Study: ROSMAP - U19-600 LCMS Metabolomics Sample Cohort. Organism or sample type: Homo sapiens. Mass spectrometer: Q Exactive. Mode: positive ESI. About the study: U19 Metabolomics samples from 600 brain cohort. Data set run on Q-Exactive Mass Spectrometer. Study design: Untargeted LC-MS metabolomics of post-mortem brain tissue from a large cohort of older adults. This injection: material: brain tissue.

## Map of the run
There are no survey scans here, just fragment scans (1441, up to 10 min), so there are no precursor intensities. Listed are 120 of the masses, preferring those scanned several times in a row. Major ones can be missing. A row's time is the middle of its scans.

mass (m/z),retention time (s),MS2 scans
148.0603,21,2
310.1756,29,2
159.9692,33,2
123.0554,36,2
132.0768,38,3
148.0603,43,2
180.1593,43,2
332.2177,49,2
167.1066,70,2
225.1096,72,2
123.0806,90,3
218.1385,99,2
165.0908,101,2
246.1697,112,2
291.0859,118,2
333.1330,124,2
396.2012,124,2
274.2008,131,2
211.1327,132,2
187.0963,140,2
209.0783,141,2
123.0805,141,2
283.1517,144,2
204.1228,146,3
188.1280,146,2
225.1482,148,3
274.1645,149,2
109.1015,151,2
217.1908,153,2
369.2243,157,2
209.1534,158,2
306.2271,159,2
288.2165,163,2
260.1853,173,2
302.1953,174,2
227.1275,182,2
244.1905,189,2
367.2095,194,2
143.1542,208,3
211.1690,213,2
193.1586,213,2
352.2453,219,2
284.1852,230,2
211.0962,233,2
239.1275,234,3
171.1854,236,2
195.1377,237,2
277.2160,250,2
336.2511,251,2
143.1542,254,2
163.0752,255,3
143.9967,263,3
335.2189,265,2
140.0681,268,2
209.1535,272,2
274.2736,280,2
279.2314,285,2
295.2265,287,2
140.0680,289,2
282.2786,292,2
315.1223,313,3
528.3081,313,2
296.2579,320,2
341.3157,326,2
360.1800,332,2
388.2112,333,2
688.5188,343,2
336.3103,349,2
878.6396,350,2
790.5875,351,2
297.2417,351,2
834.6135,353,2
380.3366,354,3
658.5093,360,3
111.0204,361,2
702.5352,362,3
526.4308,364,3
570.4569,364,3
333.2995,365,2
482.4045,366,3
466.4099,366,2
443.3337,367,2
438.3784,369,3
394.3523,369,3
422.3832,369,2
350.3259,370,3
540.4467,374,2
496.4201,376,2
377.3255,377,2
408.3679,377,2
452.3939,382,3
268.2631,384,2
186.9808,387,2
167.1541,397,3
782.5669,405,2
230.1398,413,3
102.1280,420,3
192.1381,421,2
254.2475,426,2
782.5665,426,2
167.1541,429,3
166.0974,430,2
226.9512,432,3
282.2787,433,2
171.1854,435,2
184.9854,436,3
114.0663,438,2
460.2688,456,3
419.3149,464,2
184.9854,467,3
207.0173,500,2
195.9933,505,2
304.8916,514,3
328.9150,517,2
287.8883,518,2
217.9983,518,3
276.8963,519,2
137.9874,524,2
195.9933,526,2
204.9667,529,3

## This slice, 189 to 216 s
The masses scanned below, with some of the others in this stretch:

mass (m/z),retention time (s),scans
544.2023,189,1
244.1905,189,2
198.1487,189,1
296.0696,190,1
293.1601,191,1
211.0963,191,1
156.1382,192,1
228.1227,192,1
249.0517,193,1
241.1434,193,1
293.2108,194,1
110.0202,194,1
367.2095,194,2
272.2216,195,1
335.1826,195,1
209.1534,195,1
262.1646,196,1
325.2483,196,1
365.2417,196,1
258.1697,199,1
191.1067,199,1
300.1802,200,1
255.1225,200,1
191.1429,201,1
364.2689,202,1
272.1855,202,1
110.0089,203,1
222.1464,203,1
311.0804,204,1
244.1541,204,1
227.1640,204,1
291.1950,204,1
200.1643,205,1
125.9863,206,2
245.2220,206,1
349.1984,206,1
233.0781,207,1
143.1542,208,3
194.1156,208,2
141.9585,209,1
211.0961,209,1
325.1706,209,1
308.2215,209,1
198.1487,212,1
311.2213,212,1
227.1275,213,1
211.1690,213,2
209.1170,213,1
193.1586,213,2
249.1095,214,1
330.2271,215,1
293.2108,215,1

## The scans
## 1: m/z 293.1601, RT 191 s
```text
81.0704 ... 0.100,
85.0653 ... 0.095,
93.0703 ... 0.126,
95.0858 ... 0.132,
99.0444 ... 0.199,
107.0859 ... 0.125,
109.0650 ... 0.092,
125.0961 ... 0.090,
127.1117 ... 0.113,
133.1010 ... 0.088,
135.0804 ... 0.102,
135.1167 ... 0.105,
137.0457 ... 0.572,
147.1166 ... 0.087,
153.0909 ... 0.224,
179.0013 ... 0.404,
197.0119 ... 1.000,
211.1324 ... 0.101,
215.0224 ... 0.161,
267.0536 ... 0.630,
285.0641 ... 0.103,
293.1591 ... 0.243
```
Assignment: Small ions: 137.0457 C5H5N4O+, 127.1117 C8H15O+, 125.0961 C8H13O+, 99.0444 C5H7O2+, 95.0858 C7H11+, 93.0703 C7H9+, 85.0653 C5H9O+. No confident formula. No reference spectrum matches.

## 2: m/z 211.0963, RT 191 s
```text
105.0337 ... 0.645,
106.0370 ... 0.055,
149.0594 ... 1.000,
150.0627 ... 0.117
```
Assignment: Likely 2-(2-Hydroxyethoxy)ethyl benzoate, O=C(OCCOCCO)c1ccccc1 (C11H14O4, [M+H]+). Confidence 0.76. Class: Benzene and substituted derivatives.
Fragment ions:
m/z 105.0337 C7H5O+ benzoyl
m/z 149.0594 C9H9O2+ (piece *CCOC(=O)c1ccccc1)
Chance of each structure for C11H14O4 [M+H]+:
76% 2-(2-Hydroxyethoxy)ethyl benzoate, O=C(OCCOCCO)c1ccccc1
24% not listed

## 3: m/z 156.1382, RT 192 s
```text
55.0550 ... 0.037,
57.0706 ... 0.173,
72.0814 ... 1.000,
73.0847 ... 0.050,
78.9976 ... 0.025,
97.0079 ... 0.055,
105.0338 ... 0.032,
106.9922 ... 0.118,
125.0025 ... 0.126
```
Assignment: C9H18NO+; most likely C9H17NO as [M+H]+. No structure assigned. Confidence 0.81.
Fragment ions:
m/z 57.0706 C4H9+
m/z 72.0814 C4H10N+

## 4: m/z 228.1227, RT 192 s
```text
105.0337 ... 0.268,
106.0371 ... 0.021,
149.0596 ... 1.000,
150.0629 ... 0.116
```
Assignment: Comes out with scan 2, and the two masses fit one molecule, C11H14O4, as [M+H]+ there and [M+NH4]+ here. Likely 2-(2-Hydroxyethoxy)ethyl benzoate, O=C(OCCOCCO)c1ccccc1 (C11H14O4, [M+NH4]+). Confidence 0.82. Class: Benzene and substituted derivatives.
Fragment ions:
m/z 105.0337 C7H5O+ benzoyl
m/z 149.0596 C9H9O2+ (piece *CCOC(=O)c1ccccc1)
Chance of each structure for C11H14O4 [M+NH4]+:
82% 2-(2-Hydroxyethoxy)ethyl benzoate, O=C(OCCOCCO)c1ccccc1
18% not listed

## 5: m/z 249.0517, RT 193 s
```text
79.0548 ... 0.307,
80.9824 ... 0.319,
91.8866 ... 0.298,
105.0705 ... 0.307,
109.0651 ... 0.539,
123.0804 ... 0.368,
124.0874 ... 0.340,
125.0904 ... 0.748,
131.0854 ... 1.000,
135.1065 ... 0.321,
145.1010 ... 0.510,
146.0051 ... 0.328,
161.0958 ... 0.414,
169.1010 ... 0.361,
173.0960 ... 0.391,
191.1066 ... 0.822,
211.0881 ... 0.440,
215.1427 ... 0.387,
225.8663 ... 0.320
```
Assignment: Elutes with scan 2, and the two masses fit one molecule, C11H14O4, as [M+H]+ there and [M+K]+ here. From this scan alone: Composition C14H10NaO3+; not identified further. This scan alone may not settle the call. Much of the strong signal is not assigned to this ion.

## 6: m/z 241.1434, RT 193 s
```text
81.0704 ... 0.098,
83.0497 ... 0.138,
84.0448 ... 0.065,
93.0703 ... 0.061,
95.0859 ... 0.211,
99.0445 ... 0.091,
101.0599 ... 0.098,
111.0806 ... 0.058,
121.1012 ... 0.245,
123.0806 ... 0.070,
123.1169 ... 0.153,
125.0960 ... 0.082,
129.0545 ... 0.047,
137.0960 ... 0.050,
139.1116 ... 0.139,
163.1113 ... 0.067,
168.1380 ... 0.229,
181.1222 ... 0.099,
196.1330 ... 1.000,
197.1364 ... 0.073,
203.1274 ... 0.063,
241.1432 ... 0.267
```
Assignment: Tentative composition C13H21O4+. Much of the strong signal is not assigned to this ion.

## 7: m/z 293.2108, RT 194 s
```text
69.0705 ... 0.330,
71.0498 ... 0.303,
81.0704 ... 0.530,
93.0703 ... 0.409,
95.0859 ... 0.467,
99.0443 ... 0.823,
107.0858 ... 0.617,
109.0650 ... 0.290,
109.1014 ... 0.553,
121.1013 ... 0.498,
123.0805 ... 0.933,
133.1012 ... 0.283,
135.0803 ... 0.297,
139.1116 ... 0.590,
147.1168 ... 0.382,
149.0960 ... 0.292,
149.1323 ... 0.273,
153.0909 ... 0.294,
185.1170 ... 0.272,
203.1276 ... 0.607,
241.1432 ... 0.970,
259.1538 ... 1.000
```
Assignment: Composition C18H29O3+; not identified further. Confidence 1.00.
Fragment ions:
m/z 69.0705 C5H9+
m/z 71.0498 C4H7O+
m/z 81.0704 C6H9+
m/z 93.0703 C7H9+
m/z 95.0859 C7H11+
m/z 99.0443 C5H7O2+
m/z 107.0858 C8H11+
m/z 109.0650 C7H9O+
m/z 109.1014 C8H13+
m/z 121.1013 C9H13+
m/z 123.0805 C8H11O+
m/z 133.1012 C10H13+
m/z 135.0803 C9H11O+
m/z 139.1116 C9H15O+
m/z 147.1168 C11H15+
m/z 149.0960 C10H13O+
m/z 149.1323 C11H17+
m/z 153.0909 C9H13O2+
m/z 185.1170 C10H17O3+

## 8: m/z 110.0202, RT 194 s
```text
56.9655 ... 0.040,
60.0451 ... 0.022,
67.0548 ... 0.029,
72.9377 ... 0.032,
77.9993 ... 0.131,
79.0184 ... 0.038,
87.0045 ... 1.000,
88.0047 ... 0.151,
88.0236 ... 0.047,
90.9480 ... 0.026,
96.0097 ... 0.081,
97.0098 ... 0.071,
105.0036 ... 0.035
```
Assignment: Likely inorganic or metal-containing ion. This scan alone may not settle the call. Confidence 0.89.

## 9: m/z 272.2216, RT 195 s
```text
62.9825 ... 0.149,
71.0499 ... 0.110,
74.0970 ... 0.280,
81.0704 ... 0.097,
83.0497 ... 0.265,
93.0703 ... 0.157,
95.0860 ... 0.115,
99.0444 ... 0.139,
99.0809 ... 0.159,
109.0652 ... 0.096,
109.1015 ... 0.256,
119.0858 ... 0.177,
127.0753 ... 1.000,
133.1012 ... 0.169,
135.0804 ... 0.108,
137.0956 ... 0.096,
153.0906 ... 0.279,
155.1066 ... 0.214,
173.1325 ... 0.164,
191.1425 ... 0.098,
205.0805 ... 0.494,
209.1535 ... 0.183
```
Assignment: Tentative composition C15H30NO3+. Confidence 0.73.
Fragment ions:
m/z 71.0499 C4H7O+
m/z 81.0704 C6H9+
m/z 83.0497 C5H7O+
m/z 93.0703 C7H9+
m/z 95.0860 C7H11+
m/z 99.0444 C5H7O2+
m/z 99.0809 C6H11O+
m/z 109.0652 C7H9O+
m/z 109.1015 C8H13+
m/z 119.0858 C9H11+
m/z 127.0753 C7H11O2+
m/z 133.1012 C10H13+
m/z 135.0804 C9H11O+
m/z 137.0956 C9H13O+
m/z 155.1066 C9H15O2+
m/z 173.1325 C13H17+
m/z 191.1425 C13H19O+
m/z 209.1535 C13H21O2+

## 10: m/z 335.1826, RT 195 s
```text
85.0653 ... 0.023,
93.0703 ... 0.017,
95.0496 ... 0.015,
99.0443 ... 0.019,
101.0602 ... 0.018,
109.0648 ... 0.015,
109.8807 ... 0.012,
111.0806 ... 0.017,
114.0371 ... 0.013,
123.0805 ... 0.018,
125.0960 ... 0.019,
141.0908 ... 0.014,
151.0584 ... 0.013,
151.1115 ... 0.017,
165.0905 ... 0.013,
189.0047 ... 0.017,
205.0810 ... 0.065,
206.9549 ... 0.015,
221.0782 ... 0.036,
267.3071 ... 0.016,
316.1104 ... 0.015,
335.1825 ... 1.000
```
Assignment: Composition C17H28NaO5+; not identified further. This ion alone may not settle the call. Confidence 0.92.
Fragment ions:
m/z 85.0653 C5H9O+
m/z 93.0703 C7H9+
m/z 95.0496 C6H7O+
m/z 99.0443 C5H7O2+
m/z 101.0602 C5H9O2+
m/z 109.0648 C7H9O+
m/z 111.0806 C7H11O+
m/z 123.0805 C8H11O+
m/z 125.0960 C8H13O+
m/z 141.0908 C8H13O2+
m/z 151.1115 C10H15O+
m/z 165.0905 C10H13O2+
m/z 221.0782 C10H14NaO4+
m/z 335.1825 C17H28NaO5+ precursor

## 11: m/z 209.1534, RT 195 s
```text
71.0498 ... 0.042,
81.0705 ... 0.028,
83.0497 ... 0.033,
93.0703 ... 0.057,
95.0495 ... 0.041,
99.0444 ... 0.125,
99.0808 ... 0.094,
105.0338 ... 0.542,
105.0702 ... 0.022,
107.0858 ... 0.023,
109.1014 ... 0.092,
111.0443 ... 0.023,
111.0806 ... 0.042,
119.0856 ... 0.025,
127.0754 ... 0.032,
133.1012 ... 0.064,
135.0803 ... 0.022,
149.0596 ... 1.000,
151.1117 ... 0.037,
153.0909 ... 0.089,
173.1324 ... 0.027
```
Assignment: C13H21O2+; most likely C13H20O2 as [M+H]+. No structure assigned. Much of the strong signal is not assigned to this ion.

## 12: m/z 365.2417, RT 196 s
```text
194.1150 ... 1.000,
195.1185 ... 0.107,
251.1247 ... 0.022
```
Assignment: Tentative composition C18H34N2NaO4+. This scan alone may not settle the call. Confidence 0.76.
Fragment ions:
m/z 194.1150 C9H17NNaO2+

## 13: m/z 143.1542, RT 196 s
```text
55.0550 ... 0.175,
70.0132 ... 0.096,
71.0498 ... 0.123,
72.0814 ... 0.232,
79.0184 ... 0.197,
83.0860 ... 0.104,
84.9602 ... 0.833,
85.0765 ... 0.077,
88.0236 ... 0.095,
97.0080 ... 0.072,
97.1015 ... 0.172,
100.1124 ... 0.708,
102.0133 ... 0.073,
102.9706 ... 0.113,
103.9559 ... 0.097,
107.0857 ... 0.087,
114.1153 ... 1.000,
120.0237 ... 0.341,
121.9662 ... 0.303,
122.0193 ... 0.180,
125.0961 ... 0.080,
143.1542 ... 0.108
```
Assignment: C8H19N2+; most likely C8H18N2 as [M+H]+. No structure assigned. Confidence 0.82.
Fragment ions:
m/z 55.0550 C4H7+
m/z 72.0814 C4H10N+
m/z 83.0860 C6H11+
m/z 85.0765 C4H9N2+
m/z 97.1015 C7H13+
m/z 100.1124 C6H14N+
m/z 143.1542 C8H19N2+ precursor

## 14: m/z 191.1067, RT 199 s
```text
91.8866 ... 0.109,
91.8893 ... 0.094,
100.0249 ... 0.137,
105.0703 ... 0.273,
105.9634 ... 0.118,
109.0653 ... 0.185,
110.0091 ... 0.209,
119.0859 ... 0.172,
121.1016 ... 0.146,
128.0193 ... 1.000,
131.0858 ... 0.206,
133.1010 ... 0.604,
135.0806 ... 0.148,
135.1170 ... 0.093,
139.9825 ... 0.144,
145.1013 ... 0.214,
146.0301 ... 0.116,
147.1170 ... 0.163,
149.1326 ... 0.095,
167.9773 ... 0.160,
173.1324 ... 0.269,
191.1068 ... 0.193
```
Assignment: Tentative composition C12H15O2+. This scan alone may not settle the call.

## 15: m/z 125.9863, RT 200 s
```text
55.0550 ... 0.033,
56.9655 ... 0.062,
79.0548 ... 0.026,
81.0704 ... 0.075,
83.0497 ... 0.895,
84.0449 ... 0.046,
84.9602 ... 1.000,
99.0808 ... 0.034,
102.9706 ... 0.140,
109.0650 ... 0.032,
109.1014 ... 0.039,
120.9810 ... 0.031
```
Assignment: Likely inorganic or metal-containing ion. This scan alone may not settle the call. Confidence 0.78.

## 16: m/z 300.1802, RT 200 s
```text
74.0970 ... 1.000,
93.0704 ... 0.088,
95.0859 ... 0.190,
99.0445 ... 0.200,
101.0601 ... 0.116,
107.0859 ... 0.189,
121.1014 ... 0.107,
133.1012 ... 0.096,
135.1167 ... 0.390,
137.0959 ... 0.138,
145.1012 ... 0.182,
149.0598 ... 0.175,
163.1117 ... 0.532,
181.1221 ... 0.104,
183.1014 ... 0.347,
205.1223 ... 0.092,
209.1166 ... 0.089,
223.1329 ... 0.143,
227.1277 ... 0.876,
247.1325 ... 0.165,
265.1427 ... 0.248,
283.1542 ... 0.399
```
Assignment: Composition C15H26NO5+; not identified further. Confidence 1.00.
Fragment ions:
m/z 93.0704 C7H9+
m/z 95.0859 C7H11+
m/z 99.0445 C5H7O2+
m/z 101.0601 C5H9O2+
m/z 107.0859 C8H11+
m/z 121.1014 C9H13+
m/z 133.1012 C10H13+
m/z 135.1167 C10H15+
m/z 137.0959 C9H13O+
m/z 145.1012 C11H13+
m/z 149.0598 C9H9O2+
m/z 163.1117 C11H15O+
m/z 181.1221 C11H17O2+
m/z 183.1014 C10H15O3+
m/z 205.1223 C13H17O2+
m/z 209.1166 C12H17O3+
m/z 223.1329 C13H19O3+
m/z 227.1277 C12H19O4+
m/z 247.1325 C15H19O3+
m/z 265.1427 C15H21O4+
m/z 283.1542 C15H23O5+

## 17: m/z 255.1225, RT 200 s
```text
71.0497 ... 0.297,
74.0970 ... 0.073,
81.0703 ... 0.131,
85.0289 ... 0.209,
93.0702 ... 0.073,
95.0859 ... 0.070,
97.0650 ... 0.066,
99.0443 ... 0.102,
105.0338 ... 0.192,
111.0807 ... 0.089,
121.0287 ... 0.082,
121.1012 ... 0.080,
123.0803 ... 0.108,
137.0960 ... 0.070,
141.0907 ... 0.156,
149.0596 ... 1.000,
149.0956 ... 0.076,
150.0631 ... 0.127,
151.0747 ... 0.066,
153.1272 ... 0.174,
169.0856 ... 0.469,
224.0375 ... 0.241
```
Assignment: Likely 2-[2-(2-hydroxyethoxy)ethoxy]ethyl benzoate, O=C(OCCOCCOCCO)c1ccccc1 (C13H18O5, [M+H]+). Confidence 0.72. Class: Benzene and substituted derivatives.
Fragment ions:
m/z 71.0497 C4H7O+
m/z 81.0703 C6H9+
m/z 85.0289 C4H5O2+
m/z 93.0702 C7H9+
m/z 95.0859 C7H11+
m/z 97.0650 C6H9O+
m/z 99.0443 C5H7O2+
m/z 105.0338 C7H5O+ benzoyl
m/z 111.0807 C7H11O+
m/z 121.0287 C7H5O2+ (piece *OC(=O)c1ccccc1)
m/z 121.1012 C9H13+
m/z 123.0803 C8H11O+
m/z 137.0960 C9H13O+
m/z 141.0907 C8H13O2+
m/z 149.0596 C9H9O2+ (piece *CCOC(=O)c1ccccc1)
m/z 149.0956 C10H13O+
m/z 151.0747 C9H11O2+ (piece *CCOC(=O)c1ccccc1)
m/z 153.1272 C10H17O+
m/z 169.0856 C9H13O3+
Chance of each structure for C13H18O5 [M+H]+:
72% 2-[2-(2-hydroxyethoxy)ethoxy]ethyl benzoate, O=C(OCCOCCOCCO)c1ccccc1
28% not listed

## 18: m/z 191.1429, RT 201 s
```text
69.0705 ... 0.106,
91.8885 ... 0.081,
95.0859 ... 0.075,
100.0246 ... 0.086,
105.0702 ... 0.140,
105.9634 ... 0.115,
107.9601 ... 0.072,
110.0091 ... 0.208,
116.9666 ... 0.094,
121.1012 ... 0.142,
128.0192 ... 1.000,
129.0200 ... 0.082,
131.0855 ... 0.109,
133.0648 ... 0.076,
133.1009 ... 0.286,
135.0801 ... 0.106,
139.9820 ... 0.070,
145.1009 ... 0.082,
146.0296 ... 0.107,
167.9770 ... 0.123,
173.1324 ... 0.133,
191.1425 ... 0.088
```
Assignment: Composition C13H19O+; not identified further. Much of the strong signal is not assigned to this ion.

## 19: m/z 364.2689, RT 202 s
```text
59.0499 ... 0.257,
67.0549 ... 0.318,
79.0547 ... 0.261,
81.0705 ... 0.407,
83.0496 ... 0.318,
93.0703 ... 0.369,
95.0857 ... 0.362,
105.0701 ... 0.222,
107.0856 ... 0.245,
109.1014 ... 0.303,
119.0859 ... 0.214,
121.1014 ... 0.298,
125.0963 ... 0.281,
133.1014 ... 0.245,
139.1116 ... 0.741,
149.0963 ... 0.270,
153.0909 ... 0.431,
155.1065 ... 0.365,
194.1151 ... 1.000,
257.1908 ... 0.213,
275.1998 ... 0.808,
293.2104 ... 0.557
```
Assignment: Tentatively the lipid FA 18:1;O4 (C18H34O6, [M+NH4]+). Confidence 0.69.
Fragment ions:
m/z 59.0499 C3H7O+
m/z 67.0549 C5H7+
m/z 79.0547 C6H7+
m/z 81.0705 C6H9+
m/z 83.0496 C5H7O+
m/z 93.0703 C7H9+
m/z 95.0857 C7H11+
m/z 105.0701 C8H9+
m/z 107.0856 C8H11+
m/z 109.1014 C8H13+
m/z 119.0859 C9H11+
m/z 121.1014 C9H13+
m/z 125.0963 C8H13O+
m/z 133.1014 C10H13+
m/z 139.1116 C9H15O+
m/z 149.0963 C10H13O+
m/z 153.0909 C9H13O2+
m/z 155.1065 C9H15O2+
m/z 275.1998 C18H27O2+
m/z 293.2104 C18H29O3+

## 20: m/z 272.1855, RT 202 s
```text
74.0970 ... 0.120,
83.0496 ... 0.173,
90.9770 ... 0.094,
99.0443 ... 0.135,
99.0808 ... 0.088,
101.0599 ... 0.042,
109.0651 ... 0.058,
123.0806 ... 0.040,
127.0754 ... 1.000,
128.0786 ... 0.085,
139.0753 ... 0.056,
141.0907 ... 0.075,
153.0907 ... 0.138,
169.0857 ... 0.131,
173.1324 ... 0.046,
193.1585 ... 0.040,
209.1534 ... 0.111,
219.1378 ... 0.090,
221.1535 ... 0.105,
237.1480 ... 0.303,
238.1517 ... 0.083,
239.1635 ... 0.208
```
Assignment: C14H26NO4+; most likely C14H22O4 as [M+NH4]+. No structure assigned. Confidence 0.96.
Fragment ions:
m/z 83.0496 C5H7O+
m/z 99.0443 C5H7O2+
m/z 99.0808 C6H11O+
m/z 101.0599 C5H9O2+
m/z 109.0651 C7H9O+
m/z 123.0806 C8H11O+
m/z 127.0754 C7H11O2+
m/z 139.0753 C8H11O2+
m/z 141.0907 C8H13O2+
m/z 153.0907 C9H13O2+
m/z 169.0857 C9H13O3+
m/z 173.1324 C13H17+
m/z 193.1585 C13H21O+
m/z 209.1534 C13H21O2+
m/z 219.1378 C14H19O2+
m/z 237.1480 C14H21O3+

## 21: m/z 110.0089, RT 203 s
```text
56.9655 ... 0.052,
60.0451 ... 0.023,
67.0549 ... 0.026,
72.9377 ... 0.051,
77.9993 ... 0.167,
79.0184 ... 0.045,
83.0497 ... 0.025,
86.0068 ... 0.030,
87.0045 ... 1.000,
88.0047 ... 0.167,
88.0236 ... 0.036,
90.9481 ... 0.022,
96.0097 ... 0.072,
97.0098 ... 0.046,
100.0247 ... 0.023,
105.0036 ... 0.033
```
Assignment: Reads as magnesium adduct ion (MgC3H4NO2+). Confidence 0.94.

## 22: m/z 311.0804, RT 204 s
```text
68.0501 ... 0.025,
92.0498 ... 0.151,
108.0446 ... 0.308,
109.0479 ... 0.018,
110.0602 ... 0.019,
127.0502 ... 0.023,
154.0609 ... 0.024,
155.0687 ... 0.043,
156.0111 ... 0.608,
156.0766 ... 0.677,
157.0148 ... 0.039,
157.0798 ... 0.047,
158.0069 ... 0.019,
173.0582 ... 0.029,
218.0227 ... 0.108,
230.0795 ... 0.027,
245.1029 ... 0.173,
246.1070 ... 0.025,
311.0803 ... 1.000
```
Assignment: Level 2: Sulfadimethoxine | C12H14N4O4S | [M+H]+ | COc1cc(NS(=O)(=O)c2ccc(N)cc2)nc(OC)n1 Alternative with the same formula: Sulfadoxine (COc1ncnc(NS(=O)(=O)c2ccc(N)cc2)c1OC). Class: Benzenoids / Benzene and substituted derivatives.
Fragment ions:
m/z 92.0498 C6H6N+
m/z 108.0446 C6H6NO+
m/z 110.0602 C6H8NO+
m/z 127.0502 C5H7N2O2+
m/z 154.0609 C6H8N3O2+
m/z 156.0111 C6H6NO2S+
m/z 156.0766 C6H10N3O2+
m/z 218.0227 C6H8N3O4S+
m/z 245.1029 C12H13N4O2+
m/z 311.0803 C12H15N4O4S+ precursor

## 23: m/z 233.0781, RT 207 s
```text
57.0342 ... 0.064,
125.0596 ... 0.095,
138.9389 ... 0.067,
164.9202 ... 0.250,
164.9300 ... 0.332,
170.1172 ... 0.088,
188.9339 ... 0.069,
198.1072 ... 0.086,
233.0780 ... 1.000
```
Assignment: Composition C11H14NaO4+; not identified further. This scan alone may not settle the call.

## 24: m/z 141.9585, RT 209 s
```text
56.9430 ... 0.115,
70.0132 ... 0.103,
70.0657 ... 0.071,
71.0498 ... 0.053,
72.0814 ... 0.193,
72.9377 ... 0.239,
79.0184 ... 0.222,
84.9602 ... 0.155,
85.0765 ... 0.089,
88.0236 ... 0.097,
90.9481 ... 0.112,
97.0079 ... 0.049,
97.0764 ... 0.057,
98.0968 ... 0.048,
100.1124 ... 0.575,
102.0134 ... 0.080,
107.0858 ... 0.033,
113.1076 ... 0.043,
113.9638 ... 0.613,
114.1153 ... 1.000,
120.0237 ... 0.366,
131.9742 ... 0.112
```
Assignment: Reads as iron adduct ion (FeC3H4NO2+). Confidence 0.97.

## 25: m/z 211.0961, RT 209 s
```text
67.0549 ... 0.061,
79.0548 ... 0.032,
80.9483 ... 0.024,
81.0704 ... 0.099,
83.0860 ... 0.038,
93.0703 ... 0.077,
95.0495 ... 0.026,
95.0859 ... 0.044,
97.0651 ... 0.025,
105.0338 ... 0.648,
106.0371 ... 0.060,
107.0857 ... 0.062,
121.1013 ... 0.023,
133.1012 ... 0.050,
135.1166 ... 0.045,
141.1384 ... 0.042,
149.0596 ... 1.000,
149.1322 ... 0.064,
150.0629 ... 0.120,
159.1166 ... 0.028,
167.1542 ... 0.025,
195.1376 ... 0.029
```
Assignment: Likely 2-(2-Hydroxyethoxy)ethyl benzoate, O=C(OCCOCCO)c1ccccc1 (C11H14O4, [M+H]+). Confidence 0.72. Class: Benzene and substituted derivatives.
Fragment ions:
m/z 67.0549 C5H7+
m/z 81.0704 C6H9+
m/z 93.0703 C7H9+
m/z 95.0859 C7H11+
m/z 105.0338 C7H5O+ benzoyl
m/z 107.0857 C8H11+
m/z 133.1012 C10H13+
m/z 149.0596 C9H9O2+ (piece *CCOC(=O)c1ccccc1)
Chance of each structure for C11H14O4 [M+H]+:
72% 2-(2-Hydroxyethoxy)ethyl benzoate, O=C(OCCOCCO)c1ccccc1
28% not listed

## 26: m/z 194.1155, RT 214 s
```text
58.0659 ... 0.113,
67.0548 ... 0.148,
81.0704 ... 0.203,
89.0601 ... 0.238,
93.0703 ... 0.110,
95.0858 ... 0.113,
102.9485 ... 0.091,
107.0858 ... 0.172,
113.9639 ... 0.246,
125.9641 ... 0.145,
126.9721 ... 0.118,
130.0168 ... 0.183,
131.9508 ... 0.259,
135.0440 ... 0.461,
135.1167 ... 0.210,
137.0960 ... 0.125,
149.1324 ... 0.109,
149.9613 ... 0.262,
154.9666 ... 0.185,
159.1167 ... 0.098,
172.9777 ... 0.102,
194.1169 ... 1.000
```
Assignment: Likely inorganic or metal-containing ion. This scan alone may not settle the call. Confidence 0.78.

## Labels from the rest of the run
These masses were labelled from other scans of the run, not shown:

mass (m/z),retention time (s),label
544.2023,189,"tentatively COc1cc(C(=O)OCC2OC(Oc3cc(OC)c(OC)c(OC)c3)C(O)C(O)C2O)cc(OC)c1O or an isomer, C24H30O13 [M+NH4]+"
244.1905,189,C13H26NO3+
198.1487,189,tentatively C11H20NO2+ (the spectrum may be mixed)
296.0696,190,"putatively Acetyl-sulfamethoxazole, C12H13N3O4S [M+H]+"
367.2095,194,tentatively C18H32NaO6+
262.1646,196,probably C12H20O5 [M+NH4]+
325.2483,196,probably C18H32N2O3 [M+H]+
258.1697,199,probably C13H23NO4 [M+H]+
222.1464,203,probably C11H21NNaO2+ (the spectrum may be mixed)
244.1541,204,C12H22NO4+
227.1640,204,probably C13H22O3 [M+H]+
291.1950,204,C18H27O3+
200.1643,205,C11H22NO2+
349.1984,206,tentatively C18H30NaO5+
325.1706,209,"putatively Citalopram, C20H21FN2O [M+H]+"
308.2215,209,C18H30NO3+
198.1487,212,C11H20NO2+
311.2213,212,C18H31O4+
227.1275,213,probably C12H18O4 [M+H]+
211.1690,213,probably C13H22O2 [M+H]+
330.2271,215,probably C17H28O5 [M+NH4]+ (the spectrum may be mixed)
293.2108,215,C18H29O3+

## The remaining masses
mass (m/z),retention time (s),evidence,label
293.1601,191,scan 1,no label
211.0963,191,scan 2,"likely 2-(2-Hydroxyethoxy)ethyl benzoate, C11H14O4 [M+H]+, usually a lab contaminant"
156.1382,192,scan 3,probably C9H17NO [M+H]+
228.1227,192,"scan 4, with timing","probably [M+NH4]+ of the molecule that gives 211.0963 (likely 2-(2-Hydroxyethoxy)ethyl benzoate), usually a lab contaminant"
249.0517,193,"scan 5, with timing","probably C14H10NaO3+ (the spectrum may be mixed), though it may just be [M+K]+ of the molecule that gives 211.0963 (likely 2-(2-Hydroxyethoxy)ethyl benzoate), usually a lab contaminant"
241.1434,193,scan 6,tentatively C13H21O4+ (the spectrum may be mixed)
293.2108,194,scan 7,C18H29O3+
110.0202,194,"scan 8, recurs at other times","probably an inorganic or metal-containing ion (perhaps background, or a peak's tail)"
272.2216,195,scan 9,tentatively C15H30NO3+
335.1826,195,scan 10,probably C17H28NaO5+
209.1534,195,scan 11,probably C13H20O2 [M+H]+ (the spectrum may be mixed)
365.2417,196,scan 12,tentatively C18H34N2NaO4+
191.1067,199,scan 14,tentatively C12H15O2+
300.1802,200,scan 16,C15H26NO5+
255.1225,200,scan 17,"likely 2-[2-(2-hydroxyethoxy)ethoxy]ethyl benzoate, C13H18O5 [M+H]+, usually a lab contaminant"
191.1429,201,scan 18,probably C13H19O+ (the spectrum may be mixed)
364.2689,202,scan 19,"tentatively FA 18:1;O4, C18H34O6 [M+NH4]+"
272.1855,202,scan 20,probably C14H22O4 [M+NH4]+
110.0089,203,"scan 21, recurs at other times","probably a magnesium adduct ion (perhaps background, or a peak's tail)"
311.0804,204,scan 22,"putatively Sulfadimethoxine or an isomer, C12H14N4O4S [M+H]+, often an added standard"
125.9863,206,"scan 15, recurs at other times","probably an inorganic or metal-containing ion (perhaps background, or a peak's tail)"
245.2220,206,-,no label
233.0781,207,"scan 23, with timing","probably [M+Na]+ of the molecule that gives 211.0961 (likely 2-(2-Hydroxyethoxy)ethyl benzoate), usually a lab contaminant"
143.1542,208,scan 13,probably C8H18N2 [M+H]+
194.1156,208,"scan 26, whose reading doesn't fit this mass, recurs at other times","no label (perhaps background, or a peak's tail)"
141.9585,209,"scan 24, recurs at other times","probably an iron adduct ion (perhaps background, or a peak's tail)"
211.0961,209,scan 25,"likely 2-(2-Hydroxyethoxy)ethyl benzoate, C11H14O4 [M+H]+, usually a lab contaminant"
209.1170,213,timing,probably [M+H-H2O]+ of the molecule that gives 227.1275 (C12H18O4)
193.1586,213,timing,probably [M+H-H2O]+ of the molecule that gives 211.1690 (C13H22O2)
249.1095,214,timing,probably [M+Na]+ of the molecule that gives 227.1275 (C12H18O4)

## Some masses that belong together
- At 191 s, 2 masses probably come from one molecule, likely 2-(2-Hydroxyethoxy)ethyl benzoate (C11H14O4), usually a lab contaminant: 211.0963 [M+H]+ and 228.1227 [M+NH4]+.
- At 209 s, 2 masses probably come from one molecule, likely 2-(2-Hydroxyethoxy)ethyl benzoate (C11H14O4), usually a lab contaminant: 211.0961 [M+H]+ and 233.0781 [M+Na]+.
- At 213 s, 3 masses probably come from one molecule, C12H18O4: 227.1275 [M+H]+, 249.1095 [M+Na]+ and 209.1170 [M+H-H2O]+.
- At 213 s, 2 masses probably come from one molecule, C13H22O2: 211.1690 [M+H]+ and 193.1586 [M+H-H2O]+.